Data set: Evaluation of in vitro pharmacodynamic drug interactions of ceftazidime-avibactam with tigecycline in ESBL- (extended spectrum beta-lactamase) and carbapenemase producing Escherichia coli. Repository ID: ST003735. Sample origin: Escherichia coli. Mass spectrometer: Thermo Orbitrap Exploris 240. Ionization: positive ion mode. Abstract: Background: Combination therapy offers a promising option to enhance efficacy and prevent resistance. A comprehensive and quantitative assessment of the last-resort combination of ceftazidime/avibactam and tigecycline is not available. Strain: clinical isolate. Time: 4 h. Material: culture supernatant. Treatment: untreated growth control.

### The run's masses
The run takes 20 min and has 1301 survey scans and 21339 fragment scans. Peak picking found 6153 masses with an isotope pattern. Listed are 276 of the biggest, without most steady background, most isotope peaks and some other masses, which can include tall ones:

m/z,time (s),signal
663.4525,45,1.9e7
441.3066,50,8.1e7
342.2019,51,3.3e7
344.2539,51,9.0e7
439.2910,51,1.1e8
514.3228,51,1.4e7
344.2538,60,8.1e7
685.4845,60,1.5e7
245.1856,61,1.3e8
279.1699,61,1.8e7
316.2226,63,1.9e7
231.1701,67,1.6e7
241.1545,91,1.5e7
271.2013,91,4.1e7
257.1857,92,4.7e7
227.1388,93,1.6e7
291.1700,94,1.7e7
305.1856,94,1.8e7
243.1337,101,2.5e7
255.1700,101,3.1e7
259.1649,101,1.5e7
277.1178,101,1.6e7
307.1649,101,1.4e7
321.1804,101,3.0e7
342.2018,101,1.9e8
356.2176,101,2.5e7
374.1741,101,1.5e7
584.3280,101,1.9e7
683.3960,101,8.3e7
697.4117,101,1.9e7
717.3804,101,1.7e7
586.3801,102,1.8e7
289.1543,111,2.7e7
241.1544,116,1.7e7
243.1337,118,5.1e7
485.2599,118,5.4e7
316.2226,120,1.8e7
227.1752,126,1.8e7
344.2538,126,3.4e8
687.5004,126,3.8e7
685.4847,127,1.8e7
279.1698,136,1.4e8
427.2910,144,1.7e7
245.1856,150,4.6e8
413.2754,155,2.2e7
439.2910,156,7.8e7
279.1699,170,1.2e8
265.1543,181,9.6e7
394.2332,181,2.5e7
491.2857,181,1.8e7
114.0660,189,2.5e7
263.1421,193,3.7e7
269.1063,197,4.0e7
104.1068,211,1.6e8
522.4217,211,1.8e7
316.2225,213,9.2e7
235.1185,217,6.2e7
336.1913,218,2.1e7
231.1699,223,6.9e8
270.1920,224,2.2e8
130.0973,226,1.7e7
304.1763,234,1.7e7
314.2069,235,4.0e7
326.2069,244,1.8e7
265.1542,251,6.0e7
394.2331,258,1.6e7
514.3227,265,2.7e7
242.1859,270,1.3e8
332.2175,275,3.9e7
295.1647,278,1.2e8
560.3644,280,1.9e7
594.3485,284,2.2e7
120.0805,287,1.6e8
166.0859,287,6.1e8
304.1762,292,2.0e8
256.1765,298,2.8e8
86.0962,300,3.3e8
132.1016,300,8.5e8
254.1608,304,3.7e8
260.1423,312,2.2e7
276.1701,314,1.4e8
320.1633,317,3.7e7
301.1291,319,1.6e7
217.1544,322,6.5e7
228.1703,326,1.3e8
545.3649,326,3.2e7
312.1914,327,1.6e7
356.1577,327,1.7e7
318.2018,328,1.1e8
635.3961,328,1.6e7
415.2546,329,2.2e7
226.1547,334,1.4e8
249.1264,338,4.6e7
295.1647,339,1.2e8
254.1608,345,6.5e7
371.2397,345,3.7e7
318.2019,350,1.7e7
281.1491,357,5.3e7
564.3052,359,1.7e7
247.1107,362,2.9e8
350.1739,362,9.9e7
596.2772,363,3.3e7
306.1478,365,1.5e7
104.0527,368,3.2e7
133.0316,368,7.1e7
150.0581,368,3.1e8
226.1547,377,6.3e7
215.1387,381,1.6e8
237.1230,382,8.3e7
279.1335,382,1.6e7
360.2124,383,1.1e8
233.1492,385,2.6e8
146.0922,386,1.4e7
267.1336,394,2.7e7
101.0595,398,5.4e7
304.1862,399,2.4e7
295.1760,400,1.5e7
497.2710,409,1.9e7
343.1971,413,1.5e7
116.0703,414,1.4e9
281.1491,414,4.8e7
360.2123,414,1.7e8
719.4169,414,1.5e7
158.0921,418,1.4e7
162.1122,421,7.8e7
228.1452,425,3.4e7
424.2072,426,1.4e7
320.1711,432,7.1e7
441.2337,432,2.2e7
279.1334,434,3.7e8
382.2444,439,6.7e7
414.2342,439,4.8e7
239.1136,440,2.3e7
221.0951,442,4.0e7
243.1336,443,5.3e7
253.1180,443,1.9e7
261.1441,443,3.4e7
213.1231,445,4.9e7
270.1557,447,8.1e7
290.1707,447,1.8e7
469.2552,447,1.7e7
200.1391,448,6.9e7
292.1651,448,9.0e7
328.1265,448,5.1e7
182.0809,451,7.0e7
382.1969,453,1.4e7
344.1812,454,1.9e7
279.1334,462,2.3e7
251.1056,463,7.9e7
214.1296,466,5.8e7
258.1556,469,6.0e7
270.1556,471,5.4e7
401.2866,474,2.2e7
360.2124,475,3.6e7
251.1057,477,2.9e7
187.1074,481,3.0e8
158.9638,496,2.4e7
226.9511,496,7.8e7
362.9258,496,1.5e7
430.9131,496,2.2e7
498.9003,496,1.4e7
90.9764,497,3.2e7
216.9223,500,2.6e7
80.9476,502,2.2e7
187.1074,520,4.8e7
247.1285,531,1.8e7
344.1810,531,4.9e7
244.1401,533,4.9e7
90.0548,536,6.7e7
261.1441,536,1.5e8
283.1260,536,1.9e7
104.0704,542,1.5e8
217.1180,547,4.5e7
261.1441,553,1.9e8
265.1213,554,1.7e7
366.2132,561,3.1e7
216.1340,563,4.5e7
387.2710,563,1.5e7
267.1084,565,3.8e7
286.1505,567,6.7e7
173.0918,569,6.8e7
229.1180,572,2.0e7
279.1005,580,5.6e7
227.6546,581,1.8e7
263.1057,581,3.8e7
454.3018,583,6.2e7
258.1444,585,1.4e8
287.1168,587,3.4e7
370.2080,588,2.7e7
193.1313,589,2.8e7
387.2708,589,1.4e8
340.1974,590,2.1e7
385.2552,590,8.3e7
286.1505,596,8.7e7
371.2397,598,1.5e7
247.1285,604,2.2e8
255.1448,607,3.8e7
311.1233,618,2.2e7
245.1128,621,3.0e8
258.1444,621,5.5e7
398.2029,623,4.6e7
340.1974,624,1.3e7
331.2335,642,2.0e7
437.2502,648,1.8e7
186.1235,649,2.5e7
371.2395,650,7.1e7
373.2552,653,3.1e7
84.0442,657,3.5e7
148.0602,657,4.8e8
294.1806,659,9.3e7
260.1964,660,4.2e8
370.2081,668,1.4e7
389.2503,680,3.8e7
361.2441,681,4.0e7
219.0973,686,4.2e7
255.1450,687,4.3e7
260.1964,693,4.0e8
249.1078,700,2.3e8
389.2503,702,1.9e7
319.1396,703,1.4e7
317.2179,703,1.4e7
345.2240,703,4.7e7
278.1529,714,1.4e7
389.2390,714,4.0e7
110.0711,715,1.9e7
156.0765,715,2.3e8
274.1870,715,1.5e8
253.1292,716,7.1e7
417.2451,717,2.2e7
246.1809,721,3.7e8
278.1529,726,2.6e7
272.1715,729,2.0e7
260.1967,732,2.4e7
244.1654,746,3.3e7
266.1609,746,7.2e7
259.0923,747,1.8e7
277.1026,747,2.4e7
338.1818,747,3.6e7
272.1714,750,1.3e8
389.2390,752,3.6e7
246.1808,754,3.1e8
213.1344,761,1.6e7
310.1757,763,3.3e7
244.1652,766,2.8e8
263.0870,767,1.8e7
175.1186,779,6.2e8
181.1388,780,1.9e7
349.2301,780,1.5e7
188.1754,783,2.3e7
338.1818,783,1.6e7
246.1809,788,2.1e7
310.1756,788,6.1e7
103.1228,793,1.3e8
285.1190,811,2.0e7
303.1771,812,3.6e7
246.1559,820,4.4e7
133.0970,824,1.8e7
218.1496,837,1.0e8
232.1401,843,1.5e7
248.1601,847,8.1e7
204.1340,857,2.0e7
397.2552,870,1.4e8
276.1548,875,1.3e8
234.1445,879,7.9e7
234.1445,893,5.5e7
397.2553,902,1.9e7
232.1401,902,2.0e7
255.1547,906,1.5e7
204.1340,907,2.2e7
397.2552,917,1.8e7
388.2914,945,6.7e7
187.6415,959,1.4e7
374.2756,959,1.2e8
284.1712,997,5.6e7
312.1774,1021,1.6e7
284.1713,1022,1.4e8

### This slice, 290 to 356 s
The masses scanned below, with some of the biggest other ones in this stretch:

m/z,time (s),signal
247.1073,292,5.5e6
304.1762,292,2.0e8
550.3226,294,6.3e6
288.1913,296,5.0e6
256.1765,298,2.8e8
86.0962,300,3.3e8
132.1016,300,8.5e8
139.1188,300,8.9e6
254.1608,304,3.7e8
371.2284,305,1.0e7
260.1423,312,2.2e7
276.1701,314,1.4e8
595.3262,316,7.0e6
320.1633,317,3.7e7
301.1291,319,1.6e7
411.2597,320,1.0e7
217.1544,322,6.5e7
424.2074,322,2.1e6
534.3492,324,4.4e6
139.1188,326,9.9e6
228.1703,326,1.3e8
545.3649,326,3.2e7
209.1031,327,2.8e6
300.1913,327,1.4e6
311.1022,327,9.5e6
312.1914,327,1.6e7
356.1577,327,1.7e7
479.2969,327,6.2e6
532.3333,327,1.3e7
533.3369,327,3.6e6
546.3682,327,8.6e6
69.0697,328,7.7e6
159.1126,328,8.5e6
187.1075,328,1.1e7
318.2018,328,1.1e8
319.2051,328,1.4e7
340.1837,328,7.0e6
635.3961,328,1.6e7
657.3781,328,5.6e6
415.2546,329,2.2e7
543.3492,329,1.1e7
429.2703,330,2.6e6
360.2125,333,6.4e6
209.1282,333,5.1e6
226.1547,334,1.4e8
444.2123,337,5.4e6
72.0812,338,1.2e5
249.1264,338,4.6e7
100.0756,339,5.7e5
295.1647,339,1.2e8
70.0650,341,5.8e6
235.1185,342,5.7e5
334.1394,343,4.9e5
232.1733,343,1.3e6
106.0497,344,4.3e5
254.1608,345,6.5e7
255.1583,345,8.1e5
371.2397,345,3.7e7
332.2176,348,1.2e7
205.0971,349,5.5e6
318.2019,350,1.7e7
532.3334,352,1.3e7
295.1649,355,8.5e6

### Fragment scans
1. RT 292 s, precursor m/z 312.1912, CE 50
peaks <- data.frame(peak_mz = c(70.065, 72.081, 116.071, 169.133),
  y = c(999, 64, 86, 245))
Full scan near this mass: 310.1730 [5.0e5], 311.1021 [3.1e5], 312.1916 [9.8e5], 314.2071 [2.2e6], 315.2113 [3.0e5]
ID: [M+H]+ of C15H25N3O4; a weak lead is Pro-Val-Pro, CC(C)C(NC(=O)C1CCCN1)C(=O)N1CCCC1C(=O)O or something close to it. Estimated probability 0.64.
Peak assignments: 169.133: C9H17N2O+; 116.071: C5H10NO2+; 72.081: C4H10N+; 70.065: C4H8N+

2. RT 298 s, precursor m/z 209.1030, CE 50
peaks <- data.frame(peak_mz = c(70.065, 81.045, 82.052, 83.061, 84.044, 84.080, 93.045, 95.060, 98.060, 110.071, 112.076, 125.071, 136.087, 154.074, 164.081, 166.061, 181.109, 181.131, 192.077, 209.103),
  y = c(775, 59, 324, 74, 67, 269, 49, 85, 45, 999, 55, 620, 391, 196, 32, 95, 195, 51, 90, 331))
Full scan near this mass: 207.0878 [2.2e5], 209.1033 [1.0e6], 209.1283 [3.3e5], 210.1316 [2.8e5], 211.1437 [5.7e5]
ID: The ion is C9H13N4O2+. Estimated probability 0.99.
Peak assignments: 209.103: C9H13N4O2+ precursor; 192.077: C9H10N3O2+; 181.109: C8H13N4O+; 166.061: C7H8N3O2+; 154.074: C7H10N2O2+•; 136.087: C7H10N3+; 125.071: C6H9N2O+; 110.071: C5H8N3+; 98.060: C5H8NO+; 95.060: C5H7N2+; 93.045: C5H5N2+; 84.080: C5H10N+; 84.044: C4H6NO+; 83.061: C4H7N2+; 81.045: C4H5N2+; 70.065: C4H8N+

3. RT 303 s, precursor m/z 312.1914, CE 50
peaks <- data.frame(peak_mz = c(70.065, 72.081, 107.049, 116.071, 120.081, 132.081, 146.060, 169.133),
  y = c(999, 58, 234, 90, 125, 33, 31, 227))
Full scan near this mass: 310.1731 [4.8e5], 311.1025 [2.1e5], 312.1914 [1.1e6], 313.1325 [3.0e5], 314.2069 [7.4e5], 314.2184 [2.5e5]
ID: [M+H]+ of C15H25N3O4; a weak lead is Pro-Val-Pro, CC(C)C(NC(=O)C1CCCN1)C(=O)N1CCCC1C(=O)O or something close to it. Estimated probability 0.62.
Peak assignments: 169.133: C9H17N2O+; 120.081: C8H10N+; 116.071: C5H10NO2+; 107.049: C7H7O+; 72.081: C4H10N+; 70.065: C4H8N+

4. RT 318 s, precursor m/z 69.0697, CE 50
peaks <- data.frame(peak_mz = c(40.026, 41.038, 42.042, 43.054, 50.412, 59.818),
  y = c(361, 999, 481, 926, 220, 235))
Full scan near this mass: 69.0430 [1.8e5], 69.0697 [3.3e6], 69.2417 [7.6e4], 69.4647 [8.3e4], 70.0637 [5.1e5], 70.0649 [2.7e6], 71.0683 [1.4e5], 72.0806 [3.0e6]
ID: Ion formula probably C5H9+. Estimated probability 0.82.
Peak assignments: 43.054: C3H7+; 41.038: C3H5+

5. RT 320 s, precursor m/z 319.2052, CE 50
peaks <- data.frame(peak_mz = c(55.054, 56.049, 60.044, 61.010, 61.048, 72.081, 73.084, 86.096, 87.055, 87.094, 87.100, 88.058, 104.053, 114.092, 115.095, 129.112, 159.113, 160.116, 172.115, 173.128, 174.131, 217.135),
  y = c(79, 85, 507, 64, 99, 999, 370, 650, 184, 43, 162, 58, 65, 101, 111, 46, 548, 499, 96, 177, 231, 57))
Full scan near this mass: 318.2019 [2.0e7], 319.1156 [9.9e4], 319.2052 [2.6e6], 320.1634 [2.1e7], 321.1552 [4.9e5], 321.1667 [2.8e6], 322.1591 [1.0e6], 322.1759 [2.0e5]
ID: Ion C14H28N3O5+, likely [M+H]+ of C14H27N3O5; structure open. The selected precursor is its M+1 isotope peak. Estimated probability 0.90.

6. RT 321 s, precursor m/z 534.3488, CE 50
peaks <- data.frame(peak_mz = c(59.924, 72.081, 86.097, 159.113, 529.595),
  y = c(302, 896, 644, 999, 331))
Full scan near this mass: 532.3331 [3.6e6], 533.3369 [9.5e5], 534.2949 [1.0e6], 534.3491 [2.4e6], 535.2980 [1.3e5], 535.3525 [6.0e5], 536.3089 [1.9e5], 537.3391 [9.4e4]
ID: Ion formula probably C24H48N5O8+. Estimated probability 0.51.
Peak assignments: 159.113: C7H15N2O2+; 86.097: C5H12N+; 72.081: C4H10N+

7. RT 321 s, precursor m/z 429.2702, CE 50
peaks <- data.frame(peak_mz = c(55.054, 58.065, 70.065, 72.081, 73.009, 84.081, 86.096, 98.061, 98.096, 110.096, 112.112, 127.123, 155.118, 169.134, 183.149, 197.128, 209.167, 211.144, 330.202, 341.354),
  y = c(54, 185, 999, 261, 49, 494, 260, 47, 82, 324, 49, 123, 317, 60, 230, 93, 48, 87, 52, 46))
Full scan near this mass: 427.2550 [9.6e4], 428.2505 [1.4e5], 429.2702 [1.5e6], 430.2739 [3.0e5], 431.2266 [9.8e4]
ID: Ion C20H37N4O6+, likely [M+H]+ of C20H36N4O6; structure open. This scan alone may not settle the call. Estimated probability 0.89.
Peak assignments: 330.202: C15H28N3O5+; 211.144: C11H19N2O2+; 197.128: C10H17N2O2+; 183.149: C10H19N2O+; 155.118: C8H15N2O+; 127.123: C7H15N2+; 112.112: C7H14N+; 110.096: C7H12N+; 98.096: C6H12N+; 98.061: C5H8NO+; 86.096: C5H12N+; 84.081: C5H10N+; 72.081: C4H10N+; 70.065: C4H8N+; 58.065: C3H8N+; 55.054: C4H7+

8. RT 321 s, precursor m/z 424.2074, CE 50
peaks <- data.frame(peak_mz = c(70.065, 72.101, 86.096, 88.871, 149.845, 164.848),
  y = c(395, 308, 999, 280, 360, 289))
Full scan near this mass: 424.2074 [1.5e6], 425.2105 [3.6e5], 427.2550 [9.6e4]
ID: Ion formula probably C20H30N3O7+. This scan alone may not settle the call. Estimated probability 0.81.
Peak assignments: 86.096: C5H12N+; 70.065: C4H8N+

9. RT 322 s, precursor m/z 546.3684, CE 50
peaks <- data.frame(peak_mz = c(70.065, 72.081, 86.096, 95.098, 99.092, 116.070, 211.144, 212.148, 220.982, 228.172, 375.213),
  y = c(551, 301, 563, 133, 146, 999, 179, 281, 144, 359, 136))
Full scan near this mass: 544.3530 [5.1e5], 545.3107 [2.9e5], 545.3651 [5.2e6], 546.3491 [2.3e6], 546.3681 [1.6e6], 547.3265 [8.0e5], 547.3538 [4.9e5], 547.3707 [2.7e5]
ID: Low-mass fragments fit 116.070 C5H10NO2+, 86.096 C5H12N+, 72.081 C4H10N+, 70.065 C4H8N+. Commonly read as 86.096 (leucine or isoleucine immonium), 70.065 (proline immonium), though other structures fit. Formula candidates: C34H48N3O3+ 0.39. The spectrum may be mixed.

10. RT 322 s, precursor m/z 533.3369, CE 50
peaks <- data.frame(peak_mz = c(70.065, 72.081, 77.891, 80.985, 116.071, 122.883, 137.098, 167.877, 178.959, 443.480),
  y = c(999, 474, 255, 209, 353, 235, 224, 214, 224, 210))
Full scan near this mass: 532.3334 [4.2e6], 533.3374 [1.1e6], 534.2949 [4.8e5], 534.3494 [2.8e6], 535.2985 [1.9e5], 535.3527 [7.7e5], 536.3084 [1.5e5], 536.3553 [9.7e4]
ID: Low-mass fragments fit 116.071 C5H10NO2+, 72.081 C4H10N+, 70.065 C4H8N+. Commonly read as 70.065 (proline immonium), though other structures fit. Formula candidates: C33H45N2O4+ 0.21.

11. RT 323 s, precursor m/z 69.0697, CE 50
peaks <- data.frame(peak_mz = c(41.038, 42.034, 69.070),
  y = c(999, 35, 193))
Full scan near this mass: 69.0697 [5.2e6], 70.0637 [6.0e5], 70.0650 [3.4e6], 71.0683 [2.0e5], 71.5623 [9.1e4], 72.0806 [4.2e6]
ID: The ion is C5H9+. Estimated probability 0.92.
Peak assignments: 69.070: C5H9+ precursor; 41.038: C3H5+
Ranked candidates for C5H10O [M+H-H2O]+: 2-methyl-3-buten-2-ol, C=CC(C)(C)O 16%; 1-methylcyclobutan-1-ol, CC1(O)CCC1 3%; not listed 81%

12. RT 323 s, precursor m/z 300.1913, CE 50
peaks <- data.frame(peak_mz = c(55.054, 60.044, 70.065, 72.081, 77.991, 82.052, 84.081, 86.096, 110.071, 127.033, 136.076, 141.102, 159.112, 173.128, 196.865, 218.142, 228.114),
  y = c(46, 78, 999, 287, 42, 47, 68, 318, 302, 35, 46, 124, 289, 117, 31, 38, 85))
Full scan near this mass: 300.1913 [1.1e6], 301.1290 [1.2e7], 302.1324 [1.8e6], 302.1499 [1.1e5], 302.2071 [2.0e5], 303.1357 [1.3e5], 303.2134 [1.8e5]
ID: Ion formula probably C14H26N3O4+. Estimated probability 0.79.
Peak assignments: 173.128: C8H17N2O2+; 159.112: C7H15N2O2+; 141.102: C7H13N2O+; 136.076: C8H10NO+; 110.071: C5H8N3+; 86.096: C5H12N+; 84.081: C5H10N+; 72.081: C4H10N+; 70.065: C4H8N+; 60.044: C2H6NO+; 55.054: C4H7+

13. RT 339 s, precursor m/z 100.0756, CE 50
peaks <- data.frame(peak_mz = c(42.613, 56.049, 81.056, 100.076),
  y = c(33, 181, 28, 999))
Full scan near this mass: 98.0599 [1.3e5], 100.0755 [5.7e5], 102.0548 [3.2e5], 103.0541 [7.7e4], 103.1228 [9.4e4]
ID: The ion is C5H10NO+. This scan alone may not settle the call. Estimated probability 0.97.
Peak assignments: 100.076: C5H10NO+ precursor; 56.049: C3H6N+

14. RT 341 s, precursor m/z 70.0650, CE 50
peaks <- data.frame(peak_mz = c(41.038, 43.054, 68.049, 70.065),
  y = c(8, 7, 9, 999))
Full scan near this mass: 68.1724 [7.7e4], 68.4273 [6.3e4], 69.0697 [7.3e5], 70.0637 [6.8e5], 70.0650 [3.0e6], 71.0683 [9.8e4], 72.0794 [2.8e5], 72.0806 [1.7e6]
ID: The ion is C4H8N+. May be an in-source fragment. Estimated probability 0.99.
Peak assignments: 70.065: C4H8N+ precursor; 43.054: C3H7+; 41.038: C3H5+

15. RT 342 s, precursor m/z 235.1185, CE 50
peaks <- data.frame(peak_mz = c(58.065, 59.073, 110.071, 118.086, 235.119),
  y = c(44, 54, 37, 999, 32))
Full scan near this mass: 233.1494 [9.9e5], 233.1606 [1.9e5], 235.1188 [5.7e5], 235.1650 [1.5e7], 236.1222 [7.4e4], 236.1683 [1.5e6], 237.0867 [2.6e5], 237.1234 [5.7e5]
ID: [M+H]+ of C11H14N4O2, probably Cyclo(his-pro), O=C1C(Cc2cnc[nH]2)N=C(O)C2CCCN12. This scan alone may not settle the call. Estimated probability 0.81. The spectrum may be mixed.
Peak assignments: 235.119: C11H15N4O2+ precursor; 118.086: C5H12NO2+; 58.065: C3H8N+
Ranked candidates for C11H14N4O2 [M+H]+: Cyclo(his-pro), O=C1C(Cc2cnc[nH]2)N=C(O)C2CCCN12 81%; not listed 19%

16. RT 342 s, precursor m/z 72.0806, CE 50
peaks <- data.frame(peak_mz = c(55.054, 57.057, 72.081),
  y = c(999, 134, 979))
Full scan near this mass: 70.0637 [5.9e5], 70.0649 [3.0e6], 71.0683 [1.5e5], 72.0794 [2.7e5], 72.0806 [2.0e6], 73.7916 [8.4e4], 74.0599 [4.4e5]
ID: The ion is C4H10N+. Estimated probability 1.00.
Peak assignments: 72.081: C4H10N+ precursor; 55.054: C4H7+

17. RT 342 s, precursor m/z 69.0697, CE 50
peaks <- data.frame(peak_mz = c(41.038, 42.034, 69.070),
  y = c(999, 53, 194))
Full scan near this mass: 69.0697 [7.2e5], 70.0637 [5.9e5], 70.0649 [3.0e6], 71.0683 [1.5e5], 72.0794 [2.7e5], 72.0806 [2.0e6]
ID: Ion formula probably C5H9+. Estimated probability 0.88.
Peak assignments: 69.070: C5H9+ precursor; 41.038: C3H5+
Ranked candidates for C5H10O [M+H-H2O]+: 2-methyl-3-buten-2-ol, C=CC(C)(C)O 11%; PRENOL, CC(C)=CCO 4%; not listed 85%

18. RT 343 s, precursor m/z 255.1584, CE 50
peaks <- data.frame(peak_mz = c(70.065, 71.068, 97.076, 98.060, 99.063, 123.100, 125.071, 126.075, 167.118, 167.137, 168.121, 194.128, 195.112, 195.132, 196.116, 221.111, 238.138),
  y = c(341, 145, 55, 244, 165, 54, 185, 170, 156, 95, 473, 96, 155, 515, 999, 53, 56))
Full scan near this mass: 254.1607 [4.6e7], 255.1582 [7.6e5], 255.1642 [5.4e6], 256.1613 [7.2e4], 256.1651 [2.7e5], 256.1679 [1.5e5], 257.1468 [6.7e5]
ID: Low-mass fragments fit 97.076 C5H9N2+, 70.065 C4H8N+. Commonly read as 70.065 (proline immonium), though other structures fit. The spectrum may be mixed.

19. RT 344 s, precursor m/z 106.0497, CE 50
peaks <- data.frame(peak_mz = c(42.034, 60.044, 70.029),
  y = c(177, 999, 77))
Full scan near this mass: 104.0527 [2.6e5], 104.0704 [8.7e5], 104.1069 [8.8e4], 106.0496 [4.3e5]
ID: The ion is C3H8NO3+. Estimated probability 1.00. Class: Carboxylic acids and derivatives. May be an in-source fragment.
Peak assignments: 70.029: C3H4NO+; 60.044: C2H6NO+; 42.034: C2H4N+

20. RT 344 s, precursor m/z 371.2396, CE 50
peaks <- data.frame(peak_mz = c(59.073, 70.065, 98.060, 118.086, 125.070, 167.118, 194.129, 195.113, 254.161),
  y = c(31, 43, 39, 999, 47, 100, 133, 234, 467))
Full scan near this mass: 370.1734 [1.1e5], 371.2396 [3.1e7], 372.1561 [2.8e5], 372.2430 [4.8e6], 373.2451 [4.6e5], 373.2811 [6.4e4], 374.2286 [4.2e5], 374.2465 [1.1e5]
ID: Formula candidates: C16H31N6O4+ 0.59. If right, neutral C16H30N6O4, [M+H]+. Under C16H31N6O4+: fragments: 254.161 C11H20N5O2+, 195.113 C10H15N2O2+, 194.129 C10H16N3O+, 167.118 C9H15N2O+, 125.070 C6H9N2O+, 118.086 C5H12NO2+, 70.065 C4H8N+.

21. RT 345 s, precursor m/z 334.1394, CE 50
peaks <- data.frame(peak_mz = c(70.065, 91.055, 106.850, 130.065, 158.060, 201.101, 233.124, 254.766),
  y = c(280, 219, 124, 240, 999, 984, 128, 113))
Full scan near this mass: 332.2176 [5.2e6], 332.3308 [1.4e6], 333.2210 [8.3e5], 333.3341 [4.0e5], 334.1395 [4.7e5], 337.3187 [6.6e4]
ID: Ion C16H20N3O5+, likely [M+H]+ of C16H19N3O5; structure open. Estimated probability 0.79.
Peak assignments: 201.101: C12H13N2O+; 158.060: C10H8NO+; 130.065: C9H8N+; 91.055: C7H7+; 70.065: C4H8N+

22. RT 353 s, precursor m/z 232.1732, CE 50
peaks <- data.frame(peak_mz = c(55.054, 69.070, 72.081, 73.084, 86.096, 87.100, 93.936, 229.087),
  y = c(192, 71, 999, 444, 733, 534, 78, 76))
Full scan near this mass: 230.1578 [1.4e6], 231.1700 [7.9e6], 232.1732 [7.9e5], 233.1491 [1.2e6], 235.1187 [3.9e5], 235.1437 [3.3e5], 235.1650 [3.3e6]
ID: [M+H]+ of C11H22N2O3; a weak lead is ValylIsoleucine, CCC(C)C(NC(=O)C(N)C(C)C)C(=O)O or something close to it. The selected precursor is its M+1 isotope peak. Estimated probability 0.51.

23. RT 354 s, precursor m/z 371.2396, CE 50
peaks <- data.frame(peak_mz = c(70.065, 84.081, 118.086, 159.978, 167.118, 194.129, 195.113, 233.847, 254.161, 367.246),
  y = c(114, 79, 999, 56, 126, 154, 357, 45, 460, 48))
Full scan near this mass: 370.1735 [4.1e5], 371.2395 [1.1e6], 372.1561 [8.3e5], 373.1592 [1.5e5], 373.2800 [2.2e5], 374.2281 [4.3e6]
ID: Low-mass fragments fit 167.118 C9H15N2O+, 118.086 C5H12NO2+, 84.081 C5H10N+, 70.065 C4H8N+.

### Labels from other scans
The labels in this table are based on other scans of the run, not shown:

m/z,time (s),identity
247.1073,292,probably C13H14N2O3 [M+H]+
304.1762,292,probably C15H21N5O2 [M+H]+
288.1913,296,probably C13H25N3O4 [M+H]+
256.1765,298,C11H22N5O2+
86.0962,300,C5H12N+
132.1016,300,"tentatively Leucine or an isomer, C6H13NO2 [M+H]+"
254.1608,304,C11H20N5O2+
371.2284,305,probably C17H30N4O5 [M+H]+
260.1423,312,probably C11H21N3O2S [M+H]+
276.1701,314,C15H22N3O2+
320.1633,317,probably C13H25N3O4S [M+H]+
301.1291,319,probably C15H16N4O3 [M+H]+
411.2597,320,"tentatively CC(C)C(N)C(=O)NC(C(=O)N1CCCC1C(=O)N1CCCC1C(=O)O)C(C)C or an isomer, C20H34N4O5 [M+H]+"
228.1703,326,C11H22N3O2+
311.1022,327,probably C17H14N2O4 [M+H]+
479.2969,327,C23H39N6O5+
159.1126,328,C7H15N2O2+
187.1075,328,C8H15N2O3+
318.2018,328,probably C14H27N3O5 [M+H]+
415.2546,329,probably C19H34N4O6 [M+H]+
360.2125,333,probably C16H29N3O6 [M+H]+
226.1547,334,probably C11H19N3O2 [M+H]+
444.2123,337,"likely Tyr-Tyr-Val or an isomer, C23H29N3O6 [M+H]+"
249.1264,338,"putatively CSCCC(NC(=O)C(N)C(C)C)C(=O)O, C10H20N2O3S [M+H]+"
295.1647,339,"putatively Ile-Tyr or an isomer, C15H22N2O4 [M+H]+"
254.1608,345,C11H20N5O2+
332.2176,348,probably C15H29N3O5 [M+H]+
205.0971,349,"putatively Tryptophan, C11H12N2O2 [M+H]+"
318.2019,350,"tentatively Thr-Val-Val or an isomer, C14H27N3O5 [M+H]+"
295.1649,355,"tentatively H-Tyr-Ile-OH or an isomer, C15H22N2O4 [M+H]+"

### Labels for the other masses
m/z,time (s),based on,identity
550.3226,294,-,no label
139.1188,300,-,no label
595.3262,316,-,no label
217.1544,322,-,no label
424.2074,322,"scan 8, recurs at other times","tentatively C20H30N3O7+ (perhaps background, or a peak's tail)"
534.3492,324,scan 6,tentatively C24H48N5O8+
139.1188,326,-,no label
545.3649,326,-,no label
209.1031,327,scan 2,C9H13N4O2+
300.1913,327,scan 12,tentatively C14H26N3O4+
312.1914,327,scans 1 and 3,"tentatively Pro-Val-Pro or an isomer, C15H25N3O4 [M+H]+"
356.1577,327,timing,probably [M+K]+ of the molecule that gives 318.2018 (C14H27N3O5)
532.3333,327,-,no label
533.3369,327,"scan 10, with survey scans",probably an isotope peak of 532.3333
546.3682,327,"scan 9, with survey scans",probably an isotope peak of 545.3649
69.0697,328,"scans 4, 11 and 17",tentatively C5H9+
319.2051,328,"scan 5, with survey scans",probably an isotope peak of 318.2018
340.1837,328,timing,probably [M+Na]+ of the molecule that gives 318.2018 (C14H27N3O5)
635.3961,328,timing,probably [2M+H]+ of the molecule that gives 318.2018 (C14H27N3O5)
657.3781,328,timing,probably [2M+Na]+ of the molecule that gives 318.2018 (C14H27N3O5)
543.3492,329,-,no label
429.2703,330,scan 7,probably C20H36N4O6 [M+H]+
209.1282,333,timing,probably [M+H-NH3]+ of the molecule that gives 226.1547 (C11H19N3O2)
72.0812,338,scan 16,C4H10N+
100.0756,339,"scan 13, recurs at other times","probably C5H10NO+ (perhaps background, or a peak's tail)"
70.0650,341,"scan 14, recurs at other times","C4H8N+ (perhaps background, or a peak's tail)"
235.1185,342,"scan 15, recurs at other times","likely Cyclo(his-pro), C11H14N4O2 [M+H]+ (the spectrum may be mixed) (perhaps background, or a peak's tail)"
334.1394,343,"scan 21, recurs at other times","probably C16H19N3O5 [M+H]+ (perhaps background, or a peak's tail)"
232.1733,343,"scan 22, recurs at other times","perhaps an isotope peak of C11H23N2O3+ (perhaps background, or a peak's tail)"
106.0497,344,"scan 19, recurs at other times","C3H8NO3+ (perhaps background, or a peak's tail)"
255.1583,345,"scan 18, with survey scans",probably an isotope peak of 254.1608
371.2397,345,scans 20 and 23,no label
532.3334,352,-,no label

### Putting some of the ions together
- At 328 s, 5 masses probably come from one molecule, C14H27N3O5: 318.2018 [M+H]+, 340.1837 [M+Na]+, 356.1577 [M+K]+, 635.3961 [2M+H]+ and 657.3781 [2M+Na]+.
- At 334 s, 2 masses probably come from one molecule, C11H19N3O2: 226.1547 [M+H]+ and 209.1282 [M+H-NH3]+.